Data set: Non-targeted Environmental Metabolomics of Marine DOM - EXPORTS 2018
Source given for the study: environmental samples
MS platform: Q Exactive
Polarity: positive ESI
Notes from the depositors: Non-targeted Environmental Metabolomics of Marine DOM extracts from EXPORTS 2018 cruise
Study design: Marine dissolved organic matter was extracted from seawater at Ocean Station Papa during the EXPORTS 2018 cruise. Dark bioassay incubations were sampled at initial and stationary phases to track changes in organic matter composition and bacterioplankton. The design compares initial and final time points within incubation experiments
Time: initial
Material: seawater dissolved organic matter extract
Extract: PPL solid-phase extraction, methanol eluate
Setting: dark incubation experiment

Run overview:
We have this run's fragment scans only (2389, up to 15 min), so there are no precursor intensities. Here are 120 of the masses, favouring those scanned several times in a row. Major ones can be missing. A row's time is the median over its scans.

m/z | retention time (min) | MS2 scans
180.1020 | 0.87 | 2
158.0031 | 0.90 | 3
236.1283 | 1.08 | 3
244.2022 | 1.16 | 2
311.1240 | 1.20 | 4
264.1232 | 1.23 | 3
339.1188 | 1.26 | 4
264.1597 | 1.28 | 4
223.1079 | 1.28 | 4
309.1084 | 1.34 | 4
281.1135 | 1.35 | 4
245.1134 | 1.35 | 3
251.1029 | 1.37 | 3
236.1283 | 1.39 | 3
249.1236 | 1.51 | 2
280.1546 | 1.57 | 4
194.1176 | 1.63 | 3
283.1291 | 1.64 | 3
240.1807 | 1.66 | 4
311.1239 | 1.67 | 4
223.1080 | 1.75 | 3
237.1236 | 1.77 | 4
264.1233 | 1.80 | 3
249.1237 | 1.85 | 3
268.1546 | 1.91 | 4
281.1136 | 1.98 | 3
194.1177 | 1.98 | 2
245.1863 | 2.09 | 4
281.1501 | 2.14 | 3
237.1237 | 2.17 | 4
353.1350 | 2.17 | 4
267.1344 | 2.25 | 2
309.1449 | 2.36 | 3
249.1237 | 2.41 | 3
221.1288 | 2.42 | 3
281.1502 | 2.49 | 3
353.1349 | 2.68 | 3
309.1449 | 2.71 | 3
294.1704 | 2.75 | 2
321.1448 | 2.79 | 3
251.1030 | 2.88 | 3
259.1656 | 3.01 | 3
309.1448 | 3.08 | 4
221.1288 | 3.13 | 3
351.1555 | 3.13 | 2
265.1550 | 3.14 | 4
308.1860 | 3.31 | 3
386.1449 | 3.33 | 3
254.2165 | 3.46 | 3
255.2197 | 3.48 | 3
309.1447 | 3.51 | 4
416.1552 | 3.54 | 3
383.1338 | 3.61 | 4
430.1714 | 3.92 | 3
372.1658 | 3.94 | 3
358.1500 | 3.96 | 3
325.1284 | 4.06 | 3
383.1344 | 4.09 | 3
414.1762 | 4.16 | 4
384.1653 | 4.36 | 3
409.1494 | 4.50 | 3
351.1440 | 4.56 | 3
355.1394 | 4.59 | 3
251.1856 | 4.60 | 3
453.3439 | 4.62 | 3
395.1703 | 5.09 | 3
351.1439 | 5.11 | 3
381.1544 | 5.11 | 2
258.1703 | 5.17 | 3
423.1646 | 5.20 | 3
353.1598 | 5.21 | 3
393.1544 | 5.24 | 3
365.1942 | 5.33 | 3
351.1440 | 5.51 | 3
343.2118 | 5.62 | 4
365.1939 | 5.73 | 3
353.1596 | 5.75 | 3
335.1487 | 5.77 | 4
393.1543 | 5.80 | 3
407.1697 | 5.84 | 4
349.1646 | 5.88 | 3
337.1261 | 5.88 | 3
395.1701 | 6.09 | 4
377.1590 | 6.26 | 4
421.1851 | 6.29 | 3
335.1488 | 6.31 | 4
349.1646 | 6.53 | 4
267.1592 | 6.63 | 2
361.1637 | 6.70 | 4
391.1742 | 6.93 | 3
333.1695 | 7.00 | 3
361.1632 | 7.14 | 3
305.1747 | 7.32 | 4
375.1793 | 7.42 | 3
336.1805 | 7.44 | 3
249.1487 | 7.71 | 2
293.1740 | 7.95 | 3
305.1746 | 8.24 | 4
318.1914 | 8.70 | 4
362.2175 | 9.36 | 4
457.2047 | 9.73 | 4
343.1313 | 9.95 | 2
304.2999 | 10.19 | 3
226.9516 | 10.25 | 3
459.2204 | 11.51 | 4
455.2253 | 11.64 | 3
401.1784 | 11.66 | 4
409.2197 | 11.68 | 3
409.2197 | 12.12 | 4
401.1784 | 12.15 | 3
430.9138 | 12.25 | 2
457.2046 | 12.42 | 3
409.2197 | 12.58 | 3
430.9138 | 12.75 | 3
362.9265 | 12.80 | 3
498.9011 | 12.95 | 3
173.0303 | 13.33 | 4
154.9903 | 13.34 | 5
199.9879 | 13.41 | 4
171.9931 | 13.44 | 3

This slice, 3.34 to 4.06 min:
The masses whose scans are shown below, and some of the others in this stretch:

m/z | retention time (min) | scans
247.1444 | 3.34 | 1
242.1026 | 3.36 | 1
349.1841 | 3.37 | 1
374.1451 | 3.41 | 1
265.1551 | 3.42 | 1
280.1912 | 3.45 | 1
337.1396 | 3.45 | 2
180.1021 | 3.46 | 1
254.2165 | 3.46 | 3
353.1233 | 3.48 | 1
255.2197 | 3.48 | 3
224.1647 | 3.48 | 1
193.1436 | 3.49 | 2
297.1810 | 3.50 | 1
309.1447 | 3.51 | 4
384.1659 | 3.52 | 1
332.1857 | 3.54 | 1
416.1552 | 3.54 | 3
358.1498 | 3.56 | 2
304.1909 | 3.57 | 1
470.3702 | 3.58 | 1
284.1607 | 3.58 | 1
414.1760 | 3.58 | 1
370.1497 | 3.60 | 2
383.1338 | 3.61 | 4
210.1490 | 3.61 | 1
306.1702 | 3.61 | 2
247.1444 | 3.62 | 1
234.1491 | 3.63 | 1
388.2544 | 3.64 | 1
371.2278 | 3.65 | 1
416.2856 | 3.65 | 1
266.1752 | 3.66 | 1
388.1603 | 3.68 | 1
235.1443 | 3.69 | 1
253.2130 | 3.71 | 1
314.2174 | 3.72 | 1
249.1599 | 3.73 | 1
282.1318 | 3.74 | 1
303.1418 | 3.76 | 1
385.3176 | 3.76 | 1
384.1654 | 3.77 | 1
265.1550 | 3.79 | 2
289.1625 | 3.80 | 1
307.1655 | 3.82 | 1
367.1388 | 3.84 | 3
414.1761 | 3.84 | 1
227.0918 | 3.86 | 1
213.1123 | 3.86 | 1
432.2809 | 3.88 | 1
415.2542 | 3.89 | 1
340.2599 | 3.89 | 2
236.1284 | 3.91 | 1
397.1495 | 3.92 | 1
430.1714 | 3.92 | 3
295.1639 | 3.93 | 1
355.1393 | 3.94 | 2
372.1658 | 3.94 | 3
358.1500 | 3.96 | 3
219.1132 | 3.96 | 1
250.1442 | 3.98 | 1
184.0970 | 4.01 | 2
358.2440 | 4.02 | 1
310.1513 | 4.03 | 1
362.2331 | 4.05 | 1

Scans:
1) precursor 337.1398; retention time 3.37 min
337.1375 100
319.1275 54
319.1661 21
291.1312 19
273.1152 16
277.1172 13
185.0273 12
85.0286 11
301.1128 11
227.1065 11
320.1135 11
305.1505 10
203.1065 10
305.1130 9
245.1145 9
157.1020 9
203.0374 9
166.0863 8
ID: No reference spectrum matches. No formula scored well. Mass differences fit NH3 to 320.1135, CH4O to 305.1130. By mass alone: 85.0286 C4H5O2+.

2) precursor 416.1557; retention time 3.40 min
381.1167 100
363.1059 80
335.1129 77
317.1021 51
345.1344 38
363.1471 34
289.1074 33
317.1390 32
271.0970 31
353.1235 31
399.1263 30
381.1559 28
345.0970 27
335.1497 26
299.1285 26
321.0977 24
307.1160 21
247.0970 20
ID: C18H26NO10+; most likely C18H22O10 as [M+NH4]+. No structure assigned. Estimated probability 0.97.
Assigned peaks:
  247.0970 = C14H15O4+ (loss of C4H11NO6)
  271.0970 = C16H15O4+
  289.1074 = C16H17O5+
  317.1021 = C17H17O6+
  321.0977 = C16H17O7+
  335.1129 = C17H19O7+
  345.0970 = C18H17O7+
  353.1235 = C17H21O8+ (loss of CH5NO2)

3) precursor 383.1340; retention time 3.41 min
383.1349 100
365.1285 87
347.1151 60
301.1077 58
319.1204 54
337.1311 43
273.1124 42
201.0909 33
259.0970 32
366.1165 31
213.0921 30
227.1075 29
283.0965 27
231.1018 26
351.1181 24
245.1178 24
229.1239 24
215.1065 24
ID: C18H23O9+; most likely C18H22O9 as [M+H]+. No structure assigned. Estimated probability 0.87.
Assigned peaks:
  201.0909 = C13H13O2+ (loss of C5H10O7)
  213.0921 = C14H13O2+ (loss of C4H10O7)
  215.1065 = C14H15O2+ (loss of C4H8O7)
  227.1075 = C15H15O2+ (loss of C3H8O7)
  231.1018 = C14H15O3+ (loss of C4H8O6)
  245.1178 = C15H17O3+ (loss of C3H6O6)
  259.0970 = C15H15O4+ (loss of C3H8O5)
  273.1124 = C16H17O4+ (loss of C2H6O5)
  283.0965 = C17H15O4+
  301.1077 = C17H17O5+
  383.1349 = C18H23O9+ (precursor)

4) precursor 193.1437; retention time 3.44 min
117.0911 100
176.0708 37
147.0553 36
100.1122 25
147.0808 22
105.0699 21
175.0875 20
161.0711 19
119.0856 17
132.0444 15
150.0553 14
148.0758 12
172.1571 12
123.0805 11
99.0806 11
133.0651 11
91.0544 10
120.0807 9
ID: C9H21O4+; most likely C9H20O4 as [M+H]+. No structure assigned.

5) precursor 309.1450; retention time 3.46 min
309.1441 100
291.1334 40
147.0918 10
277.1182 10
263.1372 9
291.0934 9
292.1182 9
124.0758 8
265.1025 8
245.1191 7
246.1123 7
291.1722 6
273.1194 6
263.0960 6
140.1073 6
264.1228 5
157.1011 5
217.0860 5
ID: Tentative composition C15H21N2O5+. Estimated probability 0.87.
Assigned peaks:
  124.0758 = C7H10NO+ (loss of C8H11NO4)
  140.1073 = C8H14NO+ (loss of C7H7NO4)
  147.0918 = C9H11N2+ (loss of C6H10O5)
  157.1011 = C12H13+ (loss of C3H8N2O5)
  217.0860 = C13H13O3+ (loss of C2H8N2O2)
  246.1123 = C14H16NO3+ (loss of CH5NO2)
  264.1228 = C14H18NO4+ (loss of CH3NO)
  277.1182 = C14H17N2O4+ (loss of CH4O)
  291.1334 = C15H19N2O4+ (loss of H2O)
  292.1182 = C15H18NO5+ (loss of NH3)
  309.1441 = C15H21N2O5+ (precursor)

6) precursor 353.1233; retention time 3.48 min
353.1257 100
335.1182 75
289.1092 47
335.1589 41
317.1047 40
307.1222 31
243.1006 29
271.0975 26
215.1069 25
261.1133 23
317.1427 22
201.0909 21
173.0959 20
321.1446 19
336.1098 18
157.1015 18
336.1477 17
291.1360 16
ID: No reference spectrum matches. No formula scored well. By mass alone: 157.1015 C12H13+.

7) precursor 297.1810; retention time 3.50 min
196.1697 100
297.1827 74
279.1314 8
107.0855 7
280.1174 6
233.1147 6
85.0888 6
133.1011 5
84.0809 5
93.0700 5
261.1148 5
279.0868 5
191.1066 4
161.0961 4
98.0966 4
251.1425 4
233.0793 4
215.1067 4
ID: Tentative composition C15H25N2O4+. This spectrum alone may not be enough to confirm it. Estimated probability 0.68.
Assigned peaks:
  84.0809 = C5H10N+
  93.0700 = C7H9+
  98.0966 = C6H12N+ (loss of C9H13NO4)
  107.0855 = C8H11+ (loss of C7H14N2O4)
  133.1011 = C10H13+ (loss of C5H12N2O4)
  161.0961 = C11H13O+ (loss of C4H12N2O3)
  191.1066 = C12H15O2+ (loss of C3H10N2O2)
  196.1697 = C12H22NO+ (loss of C3H3NO3)
  297.1827 = C15H25N2O4+ (precursor)

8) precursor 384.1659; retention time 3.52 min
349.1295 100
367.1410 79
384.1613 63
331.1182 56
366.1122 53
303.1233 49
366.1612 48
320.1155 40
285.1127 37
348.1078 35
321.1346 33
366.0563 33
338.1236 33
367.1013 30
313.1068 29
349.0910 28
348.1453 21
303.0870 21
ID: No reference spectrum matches. No formula scored well. Mass differences fit H2O + NH3 to 349.1295, 2 H2O to 348.1453, C2H6O to 338.1236.

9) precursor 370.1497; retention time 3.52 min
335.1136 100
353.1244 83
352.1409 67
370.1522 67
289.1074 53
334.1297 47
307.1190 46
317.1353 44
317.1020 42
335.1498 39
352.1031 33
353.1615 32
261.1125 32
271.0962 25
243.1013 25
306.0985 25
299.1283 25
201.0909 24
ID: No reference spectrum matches. No formula scored well. Mass differences fit NH3 to 353.1244, H2O + NH3 to 335.1136, 2 H2O to 334.1297.

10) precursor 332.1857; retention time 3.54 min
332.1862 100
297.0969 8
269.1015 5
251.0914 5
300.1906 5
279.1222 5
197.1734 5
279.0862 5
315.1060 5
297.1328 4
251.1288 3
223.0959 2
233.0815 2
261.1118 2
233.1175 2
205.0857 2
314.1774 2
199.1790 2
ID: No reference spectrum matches. No formula scored well.

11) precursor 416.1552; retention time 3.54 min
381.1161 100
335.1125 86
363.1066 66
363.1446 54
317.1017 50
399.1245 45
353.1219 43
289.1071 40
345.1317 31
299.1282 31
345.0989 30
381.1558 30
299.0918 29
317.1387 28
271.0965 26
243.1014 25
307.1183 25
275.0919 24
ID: C18H26NO10+; most likely C18H22O10 as [M+NH4]+. No structure assigned. Estimated probability 0.97.
Assigned peaks:
  243.1014 = C15H15O3+
  271.0965 = C16H15O4+
  275.0919 = C15H15O5+
  289.1071 = C16H17O5+
  299.0918 = C17H15O5+
  307.1183 = C16H19O6+ (loss of C2H7NO4)
  317.1017 = C17H17O6+
  335.1125 = C17H19O7+
  363.1066 = C18H19O8+ (loss of 2 H2O + NH3)

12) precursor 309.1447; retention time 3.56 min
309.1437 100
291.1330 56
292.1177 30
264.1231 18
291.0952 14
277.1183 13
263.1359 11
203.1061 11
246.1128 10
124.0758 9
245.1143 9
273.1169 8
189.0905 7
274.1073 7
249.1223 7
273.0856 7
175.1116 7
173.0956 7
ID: The ion is C15H21N2O5+. Estimated probability 0.99.
Assigned peaks:
  124.0758 = C7H10NO+ (loss of C8H11NO4)
  173.0956 = C12H13O+ (loss of C3H8N2O4)
  175.1116 = C12H15O+ (loss of C3H6N2O4)
  189.0905 = C12H13O2+ (loss of C3H8N2O3)
  203.1061 = C13H15O2+ (loss of C2H6N2O3)
  245.1143 = C10H17N2O5+ (loss of C5H4)
  246.1128 = C14H16NO3+ (loss of CH5NO2)
  264.1231 = C14H18NO4+ (loss of CH3NO)
  274.1073 = C15H16NO4+ (loss of H2O + NH3)
  277.1183 = C14H17N2O4+ (loss of CH4O)
  292.1177 = C15H18NO5+ (loss of NH3)
  309.1437 = C15H21N2O5+ (precursor)

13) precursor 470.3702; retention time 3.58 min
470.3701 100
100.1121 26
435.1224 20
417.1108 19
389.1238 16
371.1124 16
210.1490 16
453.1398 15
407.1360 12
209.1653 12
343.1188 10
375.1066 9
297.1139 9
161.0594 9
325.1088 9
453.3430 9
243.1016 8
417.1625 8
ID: C24H48N5O4+; most likely C24H47N5O4 as [M+H]+. No structure assigned.

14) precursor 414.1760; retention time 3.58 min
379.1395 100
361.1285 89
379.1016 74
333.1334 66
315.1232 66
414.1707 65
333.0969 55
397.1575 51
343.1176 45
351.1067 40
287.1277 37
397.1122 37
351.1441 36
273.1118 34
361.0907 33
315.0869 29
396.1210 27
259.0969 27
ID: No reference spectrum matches. No formula scored well. Mass differences fit H2O + NH3 to 379.1395.

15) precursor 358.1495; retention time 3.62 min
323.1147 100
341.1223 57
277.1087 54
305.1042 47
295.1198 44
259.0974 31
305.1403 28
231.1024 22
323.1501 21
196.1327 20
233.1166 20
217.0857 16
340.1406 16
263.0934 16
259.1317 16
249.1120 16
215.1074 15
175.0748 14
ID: Tentative composition C16H24NO8+. Another ion of the same compound would help confirm this.

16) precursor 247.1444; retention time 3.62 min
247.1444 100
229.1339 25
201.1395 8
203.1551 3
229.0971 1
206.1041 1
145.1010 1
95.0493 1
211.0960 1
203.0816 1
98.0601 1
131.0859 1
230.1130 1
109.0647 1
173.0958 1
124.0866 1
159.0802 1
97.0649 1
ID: Tentative composition C14H19N2O2+. Another ion of the same compound would help confirm this. Estimated probability 0.72.
Assigned peaks:
  95.0493 = C6H7O+ (loss of C8H12N2O)
  98.0601 = C5H8NO+ (loss of C9H11NO)
  131.0859 = C10H11+ (loss of C4H8N2O2)
  145.1010 = C11H13+ (loss of C3H6N2O2)
  201.1395 = C13H17N2+ (loss of CH2O2)
  203.0816 = C11H11N2O2+ (loss of C3H8)
  203.1551 = C13H19N2+ (loss of CO2)
  229.1339 = C14H17N2O+ (loss of H2O)
  247.1444 = C14H19N2O2+ (precursor)

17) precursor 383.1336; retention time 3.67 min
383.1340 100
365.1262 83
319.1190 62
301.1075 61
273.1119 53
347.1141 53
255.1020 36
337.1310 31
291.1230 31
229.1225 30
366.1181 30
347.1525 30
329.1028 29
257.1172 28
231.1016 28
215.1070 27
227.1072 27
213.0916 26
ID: C18H23O9+; most likely C18H22O9 as [M+H]+. No structure assigned. Estimated probability 0.92.
Assigned peaks:
  213.0916 = C14H13O2+ (loss of C4H10O7)
  215.1070 = C14H15O2+ (loss of C4H8O7)
  227.1072 = C15H15O2+ (loss of C3H8O7)
  229.1225 = C15H17O2+ (loss of C3H6O7)
  231.1016 = C14H15O3+ (loss of C4H8O6)
  255.1020 = C16H15O3+
  257.1172 = C16H17O3+ (loss of C2H6O6)
  273.1119 = C16H17O4+ (loss of C2H6O5)
  291.1230 = C16H19O5+ (loss of C2H4O4)
  301.1075 = C17H17O5+
  329.1028 = C18H17O6+ (loss of 3 H2O)
  383.1340 = C18H23O9+ (precursor)

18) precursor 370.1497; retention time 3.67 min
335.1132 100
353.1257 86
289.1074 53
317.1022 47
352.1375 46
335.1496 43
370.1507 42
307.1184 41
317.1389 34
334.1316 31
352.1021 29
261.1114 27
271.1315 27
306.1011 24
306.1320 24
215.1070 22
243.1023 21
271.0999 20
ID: The ion is C17H24NO8+. This scan alone may not settle the call. Estimated probability 0.94.
Assigned peaks:
  215.1070 = C14H15O2+ (loss of C3H9NO6)
  243.1023 = C15H15O3+
  261.1114 = C15H17O4+ (loss of C2H7NO4)
  289.1074 = C16H17O5+
  307.1184 = C16H19O6+ (loss of CH5NO2)
  317.1022 = C17H17O6+ (loss of 2 H2O + NH3)
  335.1132 = C17H19O7+ (loss of H2O + NH3)
  370.1507 = C17H24NO8+ (precursor)

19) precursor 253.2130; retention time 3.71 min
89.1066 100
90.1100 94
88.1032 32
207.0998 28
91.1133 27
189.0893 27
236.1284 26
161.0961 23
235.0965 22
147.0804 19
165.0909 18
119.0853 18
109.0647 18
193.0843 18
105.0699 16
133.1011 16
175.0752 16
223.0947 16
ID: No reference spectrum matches. No formula scored well.

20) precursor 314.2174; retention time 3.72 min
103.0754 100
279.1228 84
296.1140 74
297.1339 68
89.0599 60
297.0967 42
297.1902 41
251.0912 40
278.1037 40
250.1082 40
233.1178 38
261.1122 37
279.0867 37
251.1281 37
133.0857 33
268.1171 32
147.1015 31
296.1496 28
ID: [M+NH4]+ of C13H28O7; best candidate, uncertain: hexaethylene glycol monomethyl ether, COCCOCCOCCOCCOCCOCCO. Much of the strong signal is not assigned to this ion.

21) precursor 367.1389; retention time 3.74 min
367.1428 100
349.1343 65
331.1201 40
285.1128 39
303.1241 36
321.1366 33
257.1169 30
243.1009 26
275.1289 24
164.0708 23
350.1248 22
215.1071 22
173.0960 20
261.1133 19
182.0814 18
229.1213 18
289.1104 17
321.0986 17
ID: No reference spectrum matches. No formula scored well.

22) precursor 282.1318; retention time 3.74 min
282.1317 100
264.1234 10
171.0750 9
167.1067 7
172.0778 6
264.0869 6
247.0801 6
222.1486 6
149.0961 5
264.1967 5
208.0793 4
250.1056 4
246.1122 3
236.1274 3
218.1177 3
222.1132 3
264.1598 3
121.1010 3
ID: Tentative composition C12H21NNaO5+. Another ion of the same compound would help confirm this.

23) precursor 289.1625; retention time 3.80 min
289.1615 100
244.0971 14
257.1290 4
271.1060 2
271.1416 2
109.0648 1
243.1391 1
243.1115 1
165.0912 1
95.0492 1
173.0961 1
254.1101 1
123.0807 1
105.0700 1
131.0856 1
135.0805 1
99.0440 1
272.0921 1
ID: Tentative composition C12H26NaO6+. Another ion of the same compound would help confirm this.

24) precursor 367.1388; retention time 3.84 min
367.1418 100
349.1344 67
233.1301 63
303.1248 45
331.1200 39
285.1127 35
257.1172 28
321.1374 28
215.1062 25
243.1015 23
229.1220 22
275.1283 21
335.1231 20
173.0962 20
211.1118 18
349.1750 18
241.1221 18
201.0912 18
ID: C18H23O8+; most likely C18H22O8 as [M+H]+. No structure assigned. Estimated probability 0.95.
Assigned peaks:
  173.0962 = C12H13O+ (loss of C6H10O7)
  201.0912 = C13H13O2+ (loss of C5H10O6)
  211.1118 = C15H15O+ (loss of C3H8O7)
  215.1062 = C14H15O2+ (loss of C4H8O6)
  229.1220 = C15H17O2+ (loss of C3H6O6)
  241.1221 = C16H17O2+ (loss of C2H6O6)
  243.1015 = C15H15O3+ (loss of C3H8O5)
  257.1172 = C16H17O3+ (loss of C2H6O5)
  275.1283 = C16H19O4+ (loss of C2H4O4)
  285.1127 = C17H17O4+
  367.1418 = C18H23O8+ (precursor)

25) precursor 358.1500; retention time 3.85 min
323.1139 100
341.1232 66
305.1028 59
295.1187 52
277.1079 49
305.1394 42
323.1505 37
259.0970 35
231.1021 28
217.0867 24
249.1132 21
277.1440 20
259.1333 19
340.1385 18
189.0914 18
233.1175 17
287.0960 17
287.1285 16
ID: C16H24NO8+; most likely C16H20O8 as [M+NH4]+. No structure assigned. Estimated probability 0.96.
Assigned peaks:
  189.0914 = C12H13O2+ (loss of C4H11NO6)
  217.0867 = C13H13O3+
  231.1021 = C14H15O3+
  233.1175 = C14H17O3+ (loss of C2H7NO5)
  249.1132 = C14H17O4+ (loss of C2H7NO4)
  259.0970 = C15H15O4+
  277.1079 = C15H17O5+
  295.1187 = C15H19O6+ (loss of CH5NO2)
  305.1028 = C16H17O6+ (loss of 2 H2O + NH3)
  340.1385 = C16H22NO7+ (loss of H2O)
  341.1232 = C16H21O8+ (loss of NH3)

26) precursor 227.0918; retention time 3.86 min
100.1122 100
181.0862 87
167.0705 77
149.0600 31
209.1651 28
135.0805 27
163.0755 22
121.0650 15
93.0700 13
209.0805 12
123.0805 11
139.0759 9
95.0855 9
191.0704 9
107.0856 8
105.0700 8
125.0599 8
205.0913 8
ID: C11H15O5+; most likely C11H14O5 as [M+H]+. No structure assigned. Estimated probability 0.71.
Assigned peaks:
  93.0700 = C7H9+ (loss of C4H6O5)
  95.0855 = C7H11+ (loss of C4H4O5)
  105.0700 = C8H9+ (loss of C3H6O5)
  107.0856 = C8H11+ (loss of C3H4O5)
  121.0650 = C8H9O+ (loss of C3H6O4)
  125.0599 = C7H9O2+ (loss of C4H6O3)
  135.0805 = C9H11O+ (loss of C2H4O4)
  139.0759 = C8H11O2+ (loss of C3H4O3)
  149.0600 = C9H9O2+ (loss of C2H6O3)
  163.0755 = C10H11O2+ (loss of CH2O2 + H2O)
  167.0705 = C9H11O3+ (loss of C2H4O2)
  181.0862 = C10H13O3+ (loss of CH2O2)
  191.0704 = C11H11O3+ (loss of 2 H2O)
  209.0805 = C11H13O4+ (loss of H2O)

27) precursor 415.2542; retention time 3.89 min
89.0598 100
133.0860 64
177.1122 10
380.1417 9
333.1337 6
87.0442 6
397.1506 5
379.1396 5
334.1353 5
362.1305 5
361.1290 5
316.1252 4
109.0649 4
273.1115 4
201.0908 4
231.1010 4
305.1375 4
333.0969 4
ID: Likely Nonaethylene glycol, OCCOCCOCCOCCOCCOCCOCCOCCOCCO (C18H38O10, [M+H]+). Estimated probability 0.84. Class: Organooxygen compounds.
Structure candidates for C18H38O10 [M+H]+, most likely first:
  Nonaethylene glycol, OCCOCCOCCOCCOCCOCCOCCOCCOCCO 0.84
  not listed 0.16
Assigned peaks:
  87.0442 = C4H7O2+
  89.0598 = C4H9O2+
  109.0649 = C7H9O+
  133.0860 = C6H13O3+
  177.1122 = C8H17O4+
  201.0908 = C13H13O2+

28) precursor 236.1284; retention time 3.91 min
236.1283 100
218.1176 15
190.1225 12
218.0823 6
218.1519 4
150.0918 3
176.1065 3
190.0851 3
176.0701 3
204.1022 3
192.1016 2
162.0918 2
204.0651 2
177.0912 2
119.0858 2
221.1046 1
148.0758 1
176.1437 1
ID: C13H18NO3+; most likely C13H17NO3 as [M+H]+. No structure assigned. Estimated probability 0.78.
Assigned peaks:
  119.0858 = C9H11+ (loss of C4H7NO3)
  148.0758 = C9H10NO+ (loss of C4H8O2)
  150.0918 = C9H12NO+ (loss of C4H6O2)
  162.0918 = C10H12NO+ (loss of C3H6O2)
  176.0701 = C10H10NO2+ (loss of C3H8O)
  176.1065 = C11H14NO+ (loss of C2H4O2)
  177.0912 = C11H13O2+ (loss of C2H5NO)
  190.1225 = C12H16NO+ (loss of CH2O2)
  192.1016 = C11H14NO2+ (loss of C2H4O)
  204.1022 = C12H14NO2+ (loss of CH4O)
  218.1176 = C13H16NO2+ (loss of H2O)
  236.1283 = C13H18NO3+ (precursor)

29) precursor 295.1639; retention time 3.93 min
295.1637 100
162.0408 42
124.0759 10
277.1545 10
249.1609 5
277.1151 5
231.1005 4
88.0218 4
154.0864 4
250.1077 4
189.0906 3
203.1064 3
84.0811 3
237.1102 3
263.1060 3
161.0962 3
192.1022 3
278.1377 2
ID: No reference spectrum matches. No formula scored well. Mass differences fit H2O to 277.1545. By mass alone: 162.0408 C6H4N5O+, 154.0864 C8H12NO2+, 124.0759 C7H10NO+, 84.0811 C5H10N+.

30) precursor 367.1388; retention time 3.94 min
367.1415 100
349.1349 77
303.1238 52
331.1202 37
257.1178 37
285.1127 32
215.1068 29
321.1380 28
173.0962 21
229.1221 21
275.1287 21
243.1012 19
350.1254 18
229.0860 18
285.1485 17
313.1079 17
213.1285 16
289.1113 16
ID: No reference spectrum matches. No formula scored well. Mass differences fit 3 H2O to 313.1079, CH2O2 + H2O to 303.1238.

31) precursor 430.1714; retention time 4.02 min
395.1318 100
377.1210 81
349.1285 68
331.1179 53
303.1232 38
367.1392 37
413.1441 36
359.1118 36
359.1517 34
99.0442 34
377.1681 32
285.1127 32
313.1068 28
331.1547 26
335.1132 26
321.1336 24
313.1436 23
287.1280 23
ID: The ion is C19H28NO10+. Estimated probability 1.00.
Assigned peaks:
  99.0442 = C5H7O2+
  285.1127 = C17H17O4+
  287.1280 = C17H19O4+
  303.1232 = C17H19O5+
  313.1068 = C18H17O5+
  321.1336 = C17H21O6+ (loss of C2H7NO4)
  331.1179 = C18H19O6+
  335.1132 = C17H19O7+
  349.1285 = C18H21O7+
  359.1118 = C19H19O7+
  367.1392 = C18H23O8+ (loss of CH5NO2)
  377.1681 = C16H27NO9+•
  413.1441 = C19H25O10+ (loss of NH3)

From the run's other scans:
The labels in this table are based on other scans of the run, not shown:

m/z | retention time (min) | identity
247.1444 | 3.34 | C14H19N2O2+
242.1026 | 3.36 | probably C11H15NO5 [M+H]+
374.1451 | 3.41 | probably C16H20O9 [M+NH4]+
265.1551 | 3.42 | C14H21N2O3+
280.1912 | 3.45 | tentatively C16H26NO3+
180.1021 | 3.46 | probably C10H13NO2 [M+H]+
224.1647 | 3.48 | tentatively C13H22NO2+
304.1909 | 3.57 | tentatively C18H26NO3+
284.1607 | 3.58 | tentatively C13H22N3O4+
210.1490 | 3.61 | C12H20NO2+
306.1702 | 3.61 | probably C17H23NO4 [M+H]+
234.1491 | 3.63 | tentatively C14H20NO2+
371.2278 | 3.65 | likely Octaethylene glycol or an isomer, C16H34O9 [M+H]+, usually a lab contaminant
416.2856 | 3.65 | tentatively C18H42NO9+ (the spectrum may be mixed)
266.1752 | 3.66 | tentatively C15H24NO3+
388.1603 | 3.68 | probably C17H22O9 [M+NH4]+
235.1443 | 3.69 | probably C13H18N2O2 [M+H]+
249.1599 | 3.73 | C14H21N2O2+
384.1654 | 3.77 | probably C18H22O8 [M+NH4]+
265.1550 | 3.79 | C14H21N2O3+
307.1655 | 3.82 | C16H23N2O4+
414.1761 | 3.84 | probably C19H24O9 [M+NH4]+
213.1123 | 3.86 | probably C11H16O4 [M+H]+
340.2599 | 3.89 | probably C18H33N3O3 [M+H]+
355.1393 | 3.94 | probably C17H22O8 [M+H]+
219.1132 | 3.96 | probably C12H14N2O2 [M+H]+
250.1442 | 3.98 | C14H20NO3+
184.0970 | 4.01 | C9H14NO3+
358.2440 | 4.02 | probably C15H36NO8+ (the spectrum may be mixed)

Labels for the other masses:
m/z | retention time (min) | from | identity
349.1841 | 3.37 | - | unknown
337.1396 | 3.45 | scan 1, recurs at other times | unknown (perhaps background, or a peak's tail)
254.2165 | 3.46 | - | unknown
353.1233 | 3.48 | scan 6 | unknown
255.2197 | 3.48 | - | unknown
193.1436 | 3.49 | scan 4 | probably C9H20O4 [M+H]+
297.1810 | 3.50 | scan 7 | tentatively C15H25N2O4+
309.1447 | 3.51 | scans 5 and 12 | tentatively C15H21N2O5+
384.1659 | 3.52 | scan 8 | unknown
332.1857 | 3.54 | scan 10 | unknown
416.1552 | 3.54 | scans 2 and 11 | probably C18H22O10 [M+NH4]+
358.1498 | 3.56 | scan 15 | tentatively C16H24NO8+
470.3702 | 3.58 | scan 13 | probably C24H47N5O4 [M+H]+
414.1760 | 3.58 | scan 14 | unknown
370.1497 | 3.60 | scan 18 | probably C17H24NO8+
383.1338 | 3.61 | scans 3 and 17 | probably C18H22O9 [M+H]+
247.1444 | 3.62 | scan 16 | tentatively C14H19N2O2+
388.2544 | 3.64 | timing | probably [M+NH4]+ of the molecule that gives 371.2278 (likely Octaethylene glycol or an isomer), usually a lab contaminant
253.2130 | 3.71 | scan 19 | unknown
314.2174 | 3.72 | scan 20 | tentatively hexaethylene glycol monomethyl ether, C13H28O7 [M+NH4]+ (the spectrum may be mixed), usually a lab contaminant
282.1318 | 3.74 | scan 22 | tentatively C12H21NNaO5+
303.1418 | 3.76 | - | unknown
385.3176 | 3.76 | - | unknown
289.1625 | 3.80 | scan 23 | tentatively C12H26NaO6+
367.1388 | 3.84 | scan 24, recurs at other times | probably C18H22O8 [M+H]+ (perhaps background, or a peak's tail)
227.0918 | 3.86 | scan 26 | probably C11H14O5 [M+H]+
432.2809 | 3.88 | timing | probably [M+NH4]+ of the molecule that gives 415.2542 (likely Nonaethylene glycol), usually a lab contaminant
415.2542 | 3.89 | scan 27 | likely Nonaethylene glycol, C18H38O10 [M+H]+, usually a lab contaminant
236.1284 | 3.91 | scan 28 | probably C13H17NO3 [M+H]+
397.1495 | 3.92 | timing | probably [M+H]+ of the molecule that gives 414.1761 (C19H24O9)
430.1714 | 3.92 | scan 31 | C19H28NO10+
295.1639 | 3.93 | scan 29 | unknown
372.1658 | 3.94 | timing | probably [M+NH4]+ of the molecule that gives 355.1393 (C17H22O8)
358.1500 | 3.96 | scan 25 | probably C16H20O8 [M+NH4]+
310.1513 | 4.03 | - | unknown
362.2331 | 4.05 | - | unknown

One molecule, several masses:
- At 3.65 min, 2 masses probably come from one molecule, likely Octaethylene glycol or an isomer (C16H34O9), usually a lab contaminant: 371.2278 [M+H]+ and 388.2544 [M+NH4]+.
- At 3.84 min, 2 masses probably come from one molecule, C19H24O9: 414.1761 [M+NH4]+ and 397.1495 [M+H]+.
- At 3.89 min, 2 masses probably come from one molecule, likely Nonaethylene glycol (C18H38O10), usually a lab contaminant: 415.2542 [M+H]+ and 432.2809 [M+NH4]+.
- At 3.94 min, 2 masses probably come from one molecule, C17H22O8: 355.1393 [M+H]+ and 372.1658 [M+NH4]+.